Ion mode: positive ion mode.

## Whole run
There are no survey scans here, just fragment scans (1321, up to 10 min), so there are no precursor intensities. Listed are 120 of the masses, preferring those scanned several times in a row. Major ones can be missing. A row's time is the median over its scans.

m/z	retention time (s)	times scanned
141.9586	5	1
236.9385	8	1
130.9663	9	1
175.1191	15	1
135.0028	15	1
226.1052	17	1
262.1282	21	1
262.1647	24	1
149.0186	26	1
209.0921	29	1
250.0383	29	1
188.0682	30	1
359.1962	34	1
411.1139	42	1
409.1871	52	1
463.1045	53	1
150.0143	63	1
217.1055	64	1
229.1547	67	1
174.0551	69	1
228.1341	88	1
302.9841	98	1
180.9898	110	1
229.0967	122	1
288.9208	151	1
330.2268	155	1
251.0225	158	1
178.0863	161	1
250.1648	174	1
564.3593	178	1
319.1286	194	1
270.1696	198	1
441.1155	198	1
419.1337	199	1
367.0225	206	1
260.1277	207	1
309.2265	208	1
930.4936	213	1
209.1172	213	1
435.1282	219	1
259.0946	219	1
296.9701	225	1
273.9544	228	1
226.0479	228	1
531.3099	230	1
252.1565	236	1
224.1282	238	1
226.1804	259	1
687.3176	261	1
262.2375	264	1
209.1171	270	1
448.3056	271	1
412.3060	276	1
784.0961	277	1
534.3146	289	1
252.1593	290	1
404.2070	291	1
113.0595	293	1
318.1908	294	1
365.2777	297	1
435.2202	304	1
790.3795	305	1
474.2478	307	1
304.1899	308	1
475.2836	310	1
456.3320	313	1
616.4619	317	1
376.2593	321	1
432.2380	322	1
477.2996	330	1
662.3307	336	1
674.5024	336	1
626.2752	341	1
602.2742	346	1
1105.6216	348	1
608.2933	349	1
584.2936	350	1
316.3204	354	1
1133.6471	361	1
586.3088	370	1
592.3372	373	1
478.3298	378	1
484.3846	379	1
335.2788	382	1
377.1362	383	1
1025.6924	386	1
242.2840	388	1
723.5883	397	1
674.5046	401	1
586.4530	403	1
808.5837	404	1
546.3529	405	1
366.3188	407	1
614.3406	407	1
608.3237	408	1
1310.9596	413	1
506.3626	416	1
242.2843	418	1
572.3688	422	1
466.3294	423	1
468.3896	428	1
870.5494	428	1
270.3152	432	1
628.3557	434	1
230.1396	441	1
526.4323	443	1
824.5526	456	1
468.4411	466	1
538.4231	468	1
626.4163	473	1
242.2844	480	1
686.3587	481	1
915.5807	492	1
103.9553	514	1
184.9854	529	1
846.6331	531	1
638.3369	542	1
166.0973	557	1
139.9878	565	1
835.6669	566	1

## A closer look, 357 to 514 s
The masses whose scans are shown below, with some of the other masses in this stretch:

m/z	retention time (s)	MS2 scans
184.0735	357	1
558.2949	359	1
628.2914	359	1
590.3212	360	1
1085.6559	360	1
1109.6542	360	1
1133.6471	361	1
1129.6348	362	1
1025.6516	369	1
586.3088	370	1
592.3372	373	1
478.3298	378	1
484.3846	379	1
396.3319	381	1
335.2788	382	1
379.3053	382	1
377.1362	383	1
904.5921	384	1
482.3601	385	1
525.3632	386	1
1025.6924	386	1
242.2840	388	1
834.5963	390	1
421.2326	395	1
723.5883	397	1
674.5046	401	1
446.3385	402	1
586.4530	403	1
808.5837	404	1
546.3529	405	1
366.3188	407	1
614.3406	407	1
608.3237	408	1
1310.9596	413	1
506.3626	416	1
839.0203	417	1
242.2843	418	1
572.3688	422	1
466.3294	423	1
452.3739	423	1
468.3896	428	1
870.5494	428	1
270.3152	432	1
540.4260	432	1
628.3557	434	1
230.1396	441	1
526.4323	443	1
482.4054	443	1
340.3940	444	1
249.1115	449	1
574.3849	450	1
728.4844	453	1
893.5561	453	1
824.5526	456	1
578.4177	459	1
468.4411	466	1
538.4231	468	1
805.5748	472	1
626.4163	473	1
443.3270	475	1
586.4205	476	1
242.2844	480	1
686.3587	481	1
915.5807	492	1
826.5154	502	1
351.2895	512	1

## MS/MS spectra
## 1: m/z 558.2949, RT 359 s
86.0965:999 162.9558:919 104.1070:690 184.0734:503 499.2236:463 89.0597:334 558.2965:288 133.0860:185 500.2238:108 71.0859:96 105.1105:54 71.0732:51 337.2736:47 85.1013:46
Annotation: Likely the lipid LPC 18:2 (C26H50NO7P, [M+K]+). (p = 0.79).
Peaks:
  m/z 71.0859 C5H11+
  m/z 85.1013 C6H13+
  m/z 86.0965 C5H12N+
  m/z 104.1070 C5H14NO+
  m/z 162.9558 C2H5KO4P+
  m/z 337.2736 C21H37O3+
  m/z 499.2236 C23H41KO7P+ loss of C3H9N
  m/z 558.2965 C26H50KNO7P+ precursor

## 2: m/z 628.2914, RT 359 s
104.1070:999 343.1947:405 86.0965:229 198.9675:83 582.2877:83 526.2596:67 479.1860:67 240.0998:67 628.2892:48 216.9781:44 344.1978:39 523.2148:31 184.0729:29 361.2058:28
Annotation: Formula candidates: C32H47NNaO8S+, score 0.25. Low-mass fragments fit 104.1070 C5H14NO+, 86.0965 C5H12N+. Often a marker: 104.1070 (choline); isomers are possible.

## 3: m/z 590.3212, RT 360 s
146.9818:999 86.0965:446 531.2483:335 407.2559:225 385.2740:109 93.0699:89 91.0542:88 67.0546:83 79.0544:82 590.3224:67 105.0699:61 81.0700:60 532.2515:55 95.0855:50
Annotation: Tentatively the lipid LPC 22:6 (C30H50NO7P, [M+Na]+). (p = 0.60).
Peaks:
  m/z 67.0546 C5H7+
  m/z 79.0544 C6H7+
  m/z 81.0700 C6H9+
  m/z 86.0965 C5H12N+
  m/z 91.0542 C7H7+
  m/z 93.0699 C7H9+
  m/z 95.0855 C7H11+
  m/z 105.0699 C8H9+
  m/z 146.9818 C2H5NaO4P+
  m/z 385.2740 C25H37O3+
  m/z 531.2483 C27H41NaO7P+ loss of C3H9N
  m/z 590.3224 C30H50NNaO7P+ precursor

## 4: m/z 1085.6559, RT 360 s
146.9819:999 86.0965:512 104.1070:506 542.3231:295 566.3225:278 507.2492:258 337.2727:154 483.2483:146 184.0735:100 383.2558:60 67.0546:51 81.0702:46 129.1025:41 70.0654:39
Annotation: Low-mass fragments fit 104.1070 C5H14NO+, 86.0965 C5H12N+, 67.0546 C5H7+. Often a marker: 104.1070 (choline); isomers are possible.

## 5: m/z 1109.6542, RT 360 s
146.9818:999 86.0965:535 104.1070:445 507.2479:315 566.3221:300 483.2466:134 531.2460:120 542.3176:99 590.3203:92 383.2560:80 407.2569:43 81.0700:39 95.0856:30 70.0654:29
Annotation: Best ion formula, uncertain: C56H100N2NaO14P2+. (p = 0.85). Likely class: Glycerophospholipids.
Peaks:
  m/z 86.0965 C5H12N+
  m/z 104.1070 C5H14NO+
  m/z 146.9818 C2H5NaO4P+

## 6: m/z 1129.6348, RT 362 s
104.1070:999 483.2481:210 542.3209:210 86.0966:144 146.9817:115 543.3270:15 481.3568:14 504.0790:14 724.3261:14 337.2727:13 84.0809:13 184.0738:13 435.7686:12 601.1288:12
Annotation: Low-mass fragments fit 104.1070 C5H14NO+, 86.0966 C5H12N+. Often a marker: 104.1070 (choline); isomers are possible.

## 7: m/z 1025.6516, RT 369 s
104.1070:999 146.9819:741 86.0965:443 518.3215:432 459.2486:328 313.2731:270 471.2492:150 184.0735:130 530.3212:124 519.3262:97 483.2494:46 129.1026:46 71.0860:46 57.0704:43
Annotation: Low-mass fragments fit 104.1070 C5H14NO+, 86.0965 C5H12N+. Often a marker: 104.1070 (choline); isomers are possible.

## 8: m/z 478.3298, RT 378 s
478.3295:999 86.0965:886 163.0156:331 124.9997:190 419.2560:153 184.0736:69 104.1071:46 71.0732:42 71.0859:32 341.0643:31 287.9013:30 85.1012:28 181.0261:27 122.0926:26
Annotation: Ion formula C24H49NO6P+; adduct and structure open. (p = 1.00). Likely class: Glycerophospholipids.
Peaks:
  m/z 86.0965 C5H12N+
  m/z 104.1071 C5H14NO+
  m/z 124.9997 C2H6O4P+
  m/z 163.0156 C5H8O4P+
  m/z 184.0736 C5H15NO4P+
  m/z 419.2560 C21H40O6P+ loss of C3H9N
  m/z 478.3295 C24H49NO6P+ precursor

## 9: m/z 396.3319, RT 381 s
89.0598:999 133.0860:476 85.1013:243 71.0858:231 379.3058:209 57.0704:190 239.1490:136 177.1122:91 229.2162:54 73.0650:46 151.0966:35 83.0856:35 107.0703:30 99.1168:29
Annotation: [M+NH4]+ of C20H42O6; a weak lead is 2-[2-[2-[2-(2-decoxyethoxy)ethoxy]ethoxy]ethoxy]ethanol, CCCCCCCCCCOCCOCCOCCOCCOCCO or something close to it. (p = 0.53). Likely class: Organooxygen compounds.
Peaks:
  m/z 57.0704 C4H9+
  m/z 71.0858 C5H11+
  m/z 73.0650 C4H9O+
  m/z 85.1013 C6H13+
  m/z 89.0598 C4H9O2+
  m/z 133.0860 C6H13O3+
  m/z 177.1122 C8H17O4+
  m/z 239.1490 C10H23O6+
  m/z 379.3058 C20H43O6+ loss of NH3

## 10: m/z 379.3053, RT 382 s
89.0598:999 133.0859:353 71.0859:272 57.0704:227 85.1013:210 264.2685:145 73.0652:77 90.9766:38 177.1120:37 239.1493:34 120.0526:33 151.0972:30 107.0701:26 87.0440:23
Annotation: Appears at about the same time as scan 9, and the two masses fit one molecule, C20H42O6, as [M+NH4]+ there and [M+H]+ here. The ion is then C20H43O6+.
Peaks:
  m/z 57.0704 C4H9+
  m/z 71.0859 C5H11+
  m/z 73.0652 C4H9O+
  m/z 85.1013 C6H13+
  m/z 89.0598 C4H9O2+
  m/z 133.0859 C6H13O3+

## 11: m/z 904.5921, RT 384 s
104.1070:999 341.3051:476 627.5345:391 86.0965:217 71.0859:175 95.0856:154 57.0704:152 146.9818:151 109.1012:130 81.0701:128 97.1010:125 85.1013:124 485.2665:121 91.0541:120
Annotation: Best ion formula, uncertain: C47H87NO13P+. This ion alone may not settle the call. (p = 0.82).
Peaks:
  m/z 57.0704 C4H9+
  m/z 71.0859 C5H11+
  m/z 81.0701 C6H9+
  m/z 85.1013 C6H13+
  m/z 91.0541 C7H7+
  m/z 95.0856 C7H11+
  m/z 97.1010 C7H13+
  m/z 109.1012 C8H13+
  m/z 341.3051 C21H41O3+
  m/z 485.2665 C25H42O7P+
  m/z 627.5345 C41H71O4+

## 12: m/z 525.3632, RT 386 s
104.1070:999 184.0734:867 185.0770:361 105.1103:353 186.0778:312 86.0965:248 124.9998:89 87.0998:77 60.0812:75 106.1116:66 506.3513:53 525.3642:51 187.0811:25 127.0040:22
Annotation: Low-mass fragments fit 104.1070 C5H14NO+, 86.0965 C5H12N+, 60.0812 C3H10N+. Often a marker: 104.1070 (choline); isomers are possible.

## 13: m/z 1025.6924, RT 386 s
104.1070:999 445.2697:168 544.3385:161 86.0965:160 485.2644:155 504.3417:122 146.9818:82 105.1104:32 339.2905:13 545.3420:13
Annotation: Ion formula C52H103N2O13P2+; adduct and structure open. This ion alone may not settle the call. (p = 0.91).
Peaks:
  m/z 86.0965 C5H12N+
  m/z 104.1070 C5H14NO+
  m/z 445.2697 C25H37N2O5+

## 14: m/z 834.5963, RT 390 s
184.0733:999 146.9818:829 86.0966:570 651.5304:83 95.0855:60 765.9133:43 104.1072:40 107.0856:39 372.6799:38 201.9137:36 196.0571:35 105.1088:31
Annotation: Best ion formula, uncertain: C46H86NNaO8P+. (p = 0.63).
Peaks:
  m/z 86.0966 C5H12N+
  m/z 95.0855 C7H11+
  m/z 104.1072 C5H14NO+
  m/z 146.9818 C2H5NaO4P+

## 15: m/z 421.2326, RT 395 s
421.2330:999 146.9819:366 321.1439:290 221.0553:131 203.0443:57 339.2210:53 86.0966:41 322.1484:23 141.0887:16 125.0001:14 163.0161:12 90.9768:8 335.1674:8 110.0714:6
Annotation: C18H39O7P, seen as [M+Na]+. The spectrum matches Tri(butoxyethyl)phosphate, C(COP(=O)(OCCOCCCC)OCCOCCCC)OCCCC (MSI level 2).
Peaks:
  m/z 141.0887 C6H14NaO2+
  m/z 146.9819 C2H5NaO4P+
  m/z 203.0443 C6H13NaO4P+
  m/z 221.0553 C6H15NaO5P+
  m/z 321.1439 C12H27NaO6P+
  m/z 421.2330 C18H39NaO7P+ precursor

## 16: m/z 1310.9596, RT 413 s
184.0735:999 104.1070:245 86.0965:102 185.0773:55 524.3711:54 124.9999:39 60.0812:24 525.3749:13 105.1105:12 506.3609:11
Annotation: Low-mass fragments fit 104.1070 C5H14NO+, 86.0965 C5H12N+. Often a marker: 104.1070 (choline); isomers are possible.

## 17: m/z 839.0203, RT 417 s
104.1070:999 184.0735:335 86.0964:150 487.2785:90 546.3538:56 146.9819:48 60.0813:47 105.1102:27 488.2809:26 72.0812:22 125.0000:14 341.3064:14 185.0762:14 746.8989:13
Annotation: Low-mass fragments fit 104.1070 C5H14NO+, 86.0964 C5H12N+. Often a marker: 104.1070 (choline); isomers are possible.

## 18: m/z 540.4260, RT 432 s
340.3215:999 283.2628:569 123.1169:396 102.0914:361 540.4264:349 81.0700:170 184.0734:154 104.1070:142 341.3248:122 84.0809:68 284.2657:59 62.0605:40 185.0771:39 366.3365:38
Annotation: Likely formula C31H57NO6 ([M+H]+, ion C31H58NO6+). (p = 0.94). Likely class: Fatty Acyls.
Chance of each structure for C31H57NO6 [M+H]+:
  CCCCCCCCCCCCCCCC(=O)OCCN1C(C)(C)CC(OC(=O)CCC(=O)O)CC1(C)C (in silico) 23%
  not listed 77%
Peaks:
  m/z 62.0605 C2H8NO+
  m/z 81.0700 C6H9+
  m/z 84.0809 C5H10N+
  m/z 102.0914 C5H12NO+
  m/z 104.1070 C5H14NO+
  m/z 123.1169 C9H15+
  m/z 283.2628 C18H35O2+
  m/z 340.3215 C21H42NO2+
  m/z 540.4264 C31H58NO6+ precursor

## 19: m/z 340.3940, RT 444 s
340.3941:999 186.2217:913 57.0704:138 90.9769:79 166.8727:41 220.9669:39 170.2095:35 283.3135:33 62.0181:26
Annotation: Ion formula C23H50N+; adduct and structure open. (p = 0.96).
Peaks:
  m/z 57.0704 C4H9+
  m/z 186.2217 C12H28N+
  m/z 340.3941 C23H50N+ precursor

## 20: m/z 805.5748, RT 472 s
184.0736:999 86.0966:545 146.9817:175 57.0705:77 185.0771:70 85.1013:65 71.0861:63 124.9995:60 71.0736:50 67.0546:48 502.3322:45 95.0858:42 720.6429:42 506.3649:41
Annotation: Low-mass fragments fit 86.0966 C5H12N+, 85.1013 C6H13+, 71.0861 C5H11+, 57.0705 C4H9+.

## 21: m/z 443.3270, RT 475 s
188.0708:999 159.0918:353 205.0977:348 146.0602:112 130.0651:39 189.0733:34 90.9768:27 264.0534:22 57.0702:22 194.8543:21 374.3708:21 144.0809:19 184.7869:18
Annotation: Neutral formula C27H42N2O3 ([M+H]+); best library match C16:0 N-Acyl Tryptophan, SMILES CCCCCCCCCCCCCCCC(=O)NC(Cc1c[nH]c2ccccc12)C(=O)O. Chain isomers are possible.
Peaks:
  m/z 57.0702 C4H9+
  m/z 130.0651 C9H8N+
  m/z 144.0809 C10H10N+
  m/z 146.0602 C9H8NO+
  m/z 159.0918 C10H11N2+
  m/z 188.0708 C11H10NO2+
  m/z 205.0977 C11H13N2O2+

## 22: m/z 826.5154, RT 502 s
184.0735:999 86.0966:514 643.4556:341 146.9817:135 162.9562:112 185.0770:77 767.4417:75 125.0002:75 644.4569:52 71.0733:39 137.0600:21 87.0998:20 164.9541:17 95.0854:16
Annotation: Ion formula C42H78NNaO11P+; adduct and structure open. (p = 0.93).
Peaks:
  m/z 86.0966 C5H12N+
  m/z 146.9817 C2H5NaO4P+

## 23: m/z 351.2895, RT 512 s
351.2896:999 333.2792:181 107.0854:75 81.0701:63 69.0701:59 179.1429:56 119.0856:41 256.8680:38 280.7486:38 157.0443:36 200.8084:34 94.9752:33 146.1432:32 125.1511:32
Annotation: Ion formula C22H39O3+; adduct and structure open. (p = 0.98).
Chance of each structure for C22H38O3 [M+H]+:
  3,4-Dimethyl-5-pentyl-2-furanundecanoic acid, CCCCCc1oc(CCCCCCCCCCC(=O)O)c(C)c1C 36%
  CC(O)C1(O)CCC2C3CCC4(C)CC(O)CCC4(C)C3CCC21C 6%
  CC(=O)OCCC(C)CCC1C(C)=CCC2C(C)(C)C(O)CCC12C 5%
  CC=C(O)CC=CCC1C2CCC(O2)C1CCC(O)CCCCCC 4%
  not listed 49%
Peaks:
  m/z 69.0701 C5H9+
  m/z 81.0701 C6H9+
  m/z 107.0854 C8H11+
  m/z 119.0856 C9H11+
  m/z 179.1429 C12H19O+
  m/z 333.2792 C22H37O2+ loss of H2O
  m/z 351.2896 C22H39O3+ precursor

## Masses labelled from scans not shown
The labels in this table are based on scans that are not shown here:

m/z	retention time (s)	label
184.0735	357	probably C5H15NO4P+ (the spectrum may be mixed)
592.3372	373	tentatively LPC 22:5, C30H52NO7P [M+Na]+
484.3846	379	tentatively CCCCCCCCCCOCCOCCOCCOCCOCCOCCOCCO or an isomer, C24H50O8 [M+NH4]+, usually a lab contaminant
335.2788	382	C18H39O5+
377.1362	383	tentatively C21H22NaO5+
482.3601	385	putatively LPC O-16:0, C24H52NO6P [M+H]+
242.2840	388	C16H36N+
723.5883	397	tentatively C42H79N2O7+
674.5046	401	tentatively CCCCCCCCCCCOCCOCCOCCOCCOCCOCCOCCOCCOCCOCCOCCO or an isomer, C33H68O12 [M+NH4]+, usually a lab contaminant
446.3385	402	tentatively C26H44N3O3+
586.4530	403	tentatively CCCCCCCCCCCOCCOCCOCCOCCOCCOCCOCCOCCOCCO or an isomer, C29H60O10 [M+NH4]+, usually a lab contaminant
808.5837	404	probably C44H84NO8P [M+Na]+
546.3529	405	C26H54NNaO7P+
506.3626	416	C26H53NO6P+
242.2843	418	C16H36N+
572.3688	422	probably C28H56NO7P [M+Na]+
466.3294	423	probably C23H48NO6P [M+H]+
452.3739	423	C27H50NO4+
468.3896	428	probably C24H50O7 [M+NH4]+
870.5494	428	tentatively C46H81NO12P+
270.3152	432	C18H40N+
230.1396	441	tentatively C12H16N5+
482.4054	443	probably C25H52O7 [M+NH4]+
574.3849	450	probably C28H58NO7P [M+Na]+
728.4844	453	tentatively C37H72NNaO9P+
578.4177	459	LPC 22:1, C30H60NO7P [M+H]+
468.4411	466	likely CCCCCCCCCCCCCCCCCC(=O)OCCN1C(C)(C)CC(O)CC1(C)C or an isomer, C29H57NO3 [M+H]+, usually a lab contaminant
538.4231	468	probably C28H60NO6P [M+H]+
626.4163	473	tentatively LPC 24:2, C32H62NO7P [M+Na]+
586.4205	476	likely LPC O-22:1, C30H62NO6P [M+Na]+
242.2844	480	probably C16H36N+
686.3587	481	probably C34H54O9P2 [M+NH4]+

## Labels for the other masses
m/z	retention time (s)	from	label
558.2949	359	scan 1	likely LPC 18:2, C26H50NO7P [M+K]+
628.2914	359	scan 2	no label
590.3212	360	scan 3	tentatively LPC 22:6, C30H50NO7P [M+Na]+
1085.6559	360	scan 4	no label
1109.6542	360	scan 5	tentatively C56H100N2NaO14P2+
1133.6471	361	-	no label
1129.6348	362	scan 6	no label
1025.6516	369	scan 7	no label
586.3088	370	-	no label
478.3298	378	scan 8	C24H49NO6P+
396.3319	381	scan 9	tentatively 2-[2-[2-[2-(2-decoxyethoxy)ethoxy]ethoxy]ethoxy]ethanol or an isomer, C20H42O6 [M+NH4]+, usually a lab contaminant
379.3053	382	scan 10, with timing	probably [M+H]+ of the molecule that gives 396.3319 (C20H42O6), usually a lab contaminant
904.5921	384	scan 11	tentatively C47H87NO13P+
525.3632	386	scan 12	no label
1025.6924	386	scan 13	probably C52H103N2O13P2+
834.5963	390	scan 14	tentatively C46H86NNaO8P+
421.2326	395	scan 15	putatively Tri(butoxyethyl)phosphate, C18H39O7P [M+Na]+, usually a lab contaminant
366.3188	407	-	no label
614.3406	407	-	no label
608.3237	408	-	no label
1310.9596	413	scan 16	no label
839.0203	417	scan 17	no label
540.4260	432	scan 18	probably C31H57NO6 [M+H]+
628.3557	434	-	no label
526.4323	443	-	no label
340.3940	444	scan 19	C23H50N+
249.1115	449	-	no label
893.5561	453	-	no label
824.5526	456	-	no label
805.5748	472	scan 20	no label
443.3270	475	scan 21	putatively C16:0 N-Acyl Tryptophan or an isomer, C27H42N2O3 [M+H]+
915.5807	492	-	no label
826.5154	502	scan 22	C42H78NNaO11P+
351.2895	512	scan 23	C22H39O3+

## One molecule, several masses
- At 381 s, 2 masses probably come from one molecule, tentatively 2-[2-[2-[2-(2-decoxyethoxy)ethoxy]ethoxy]ethoxy]ethanol or an isomer (C20H42O6), usually a lab contaminant: 396.3319 [M+NH4]+ and 379.3053 [M+H]+.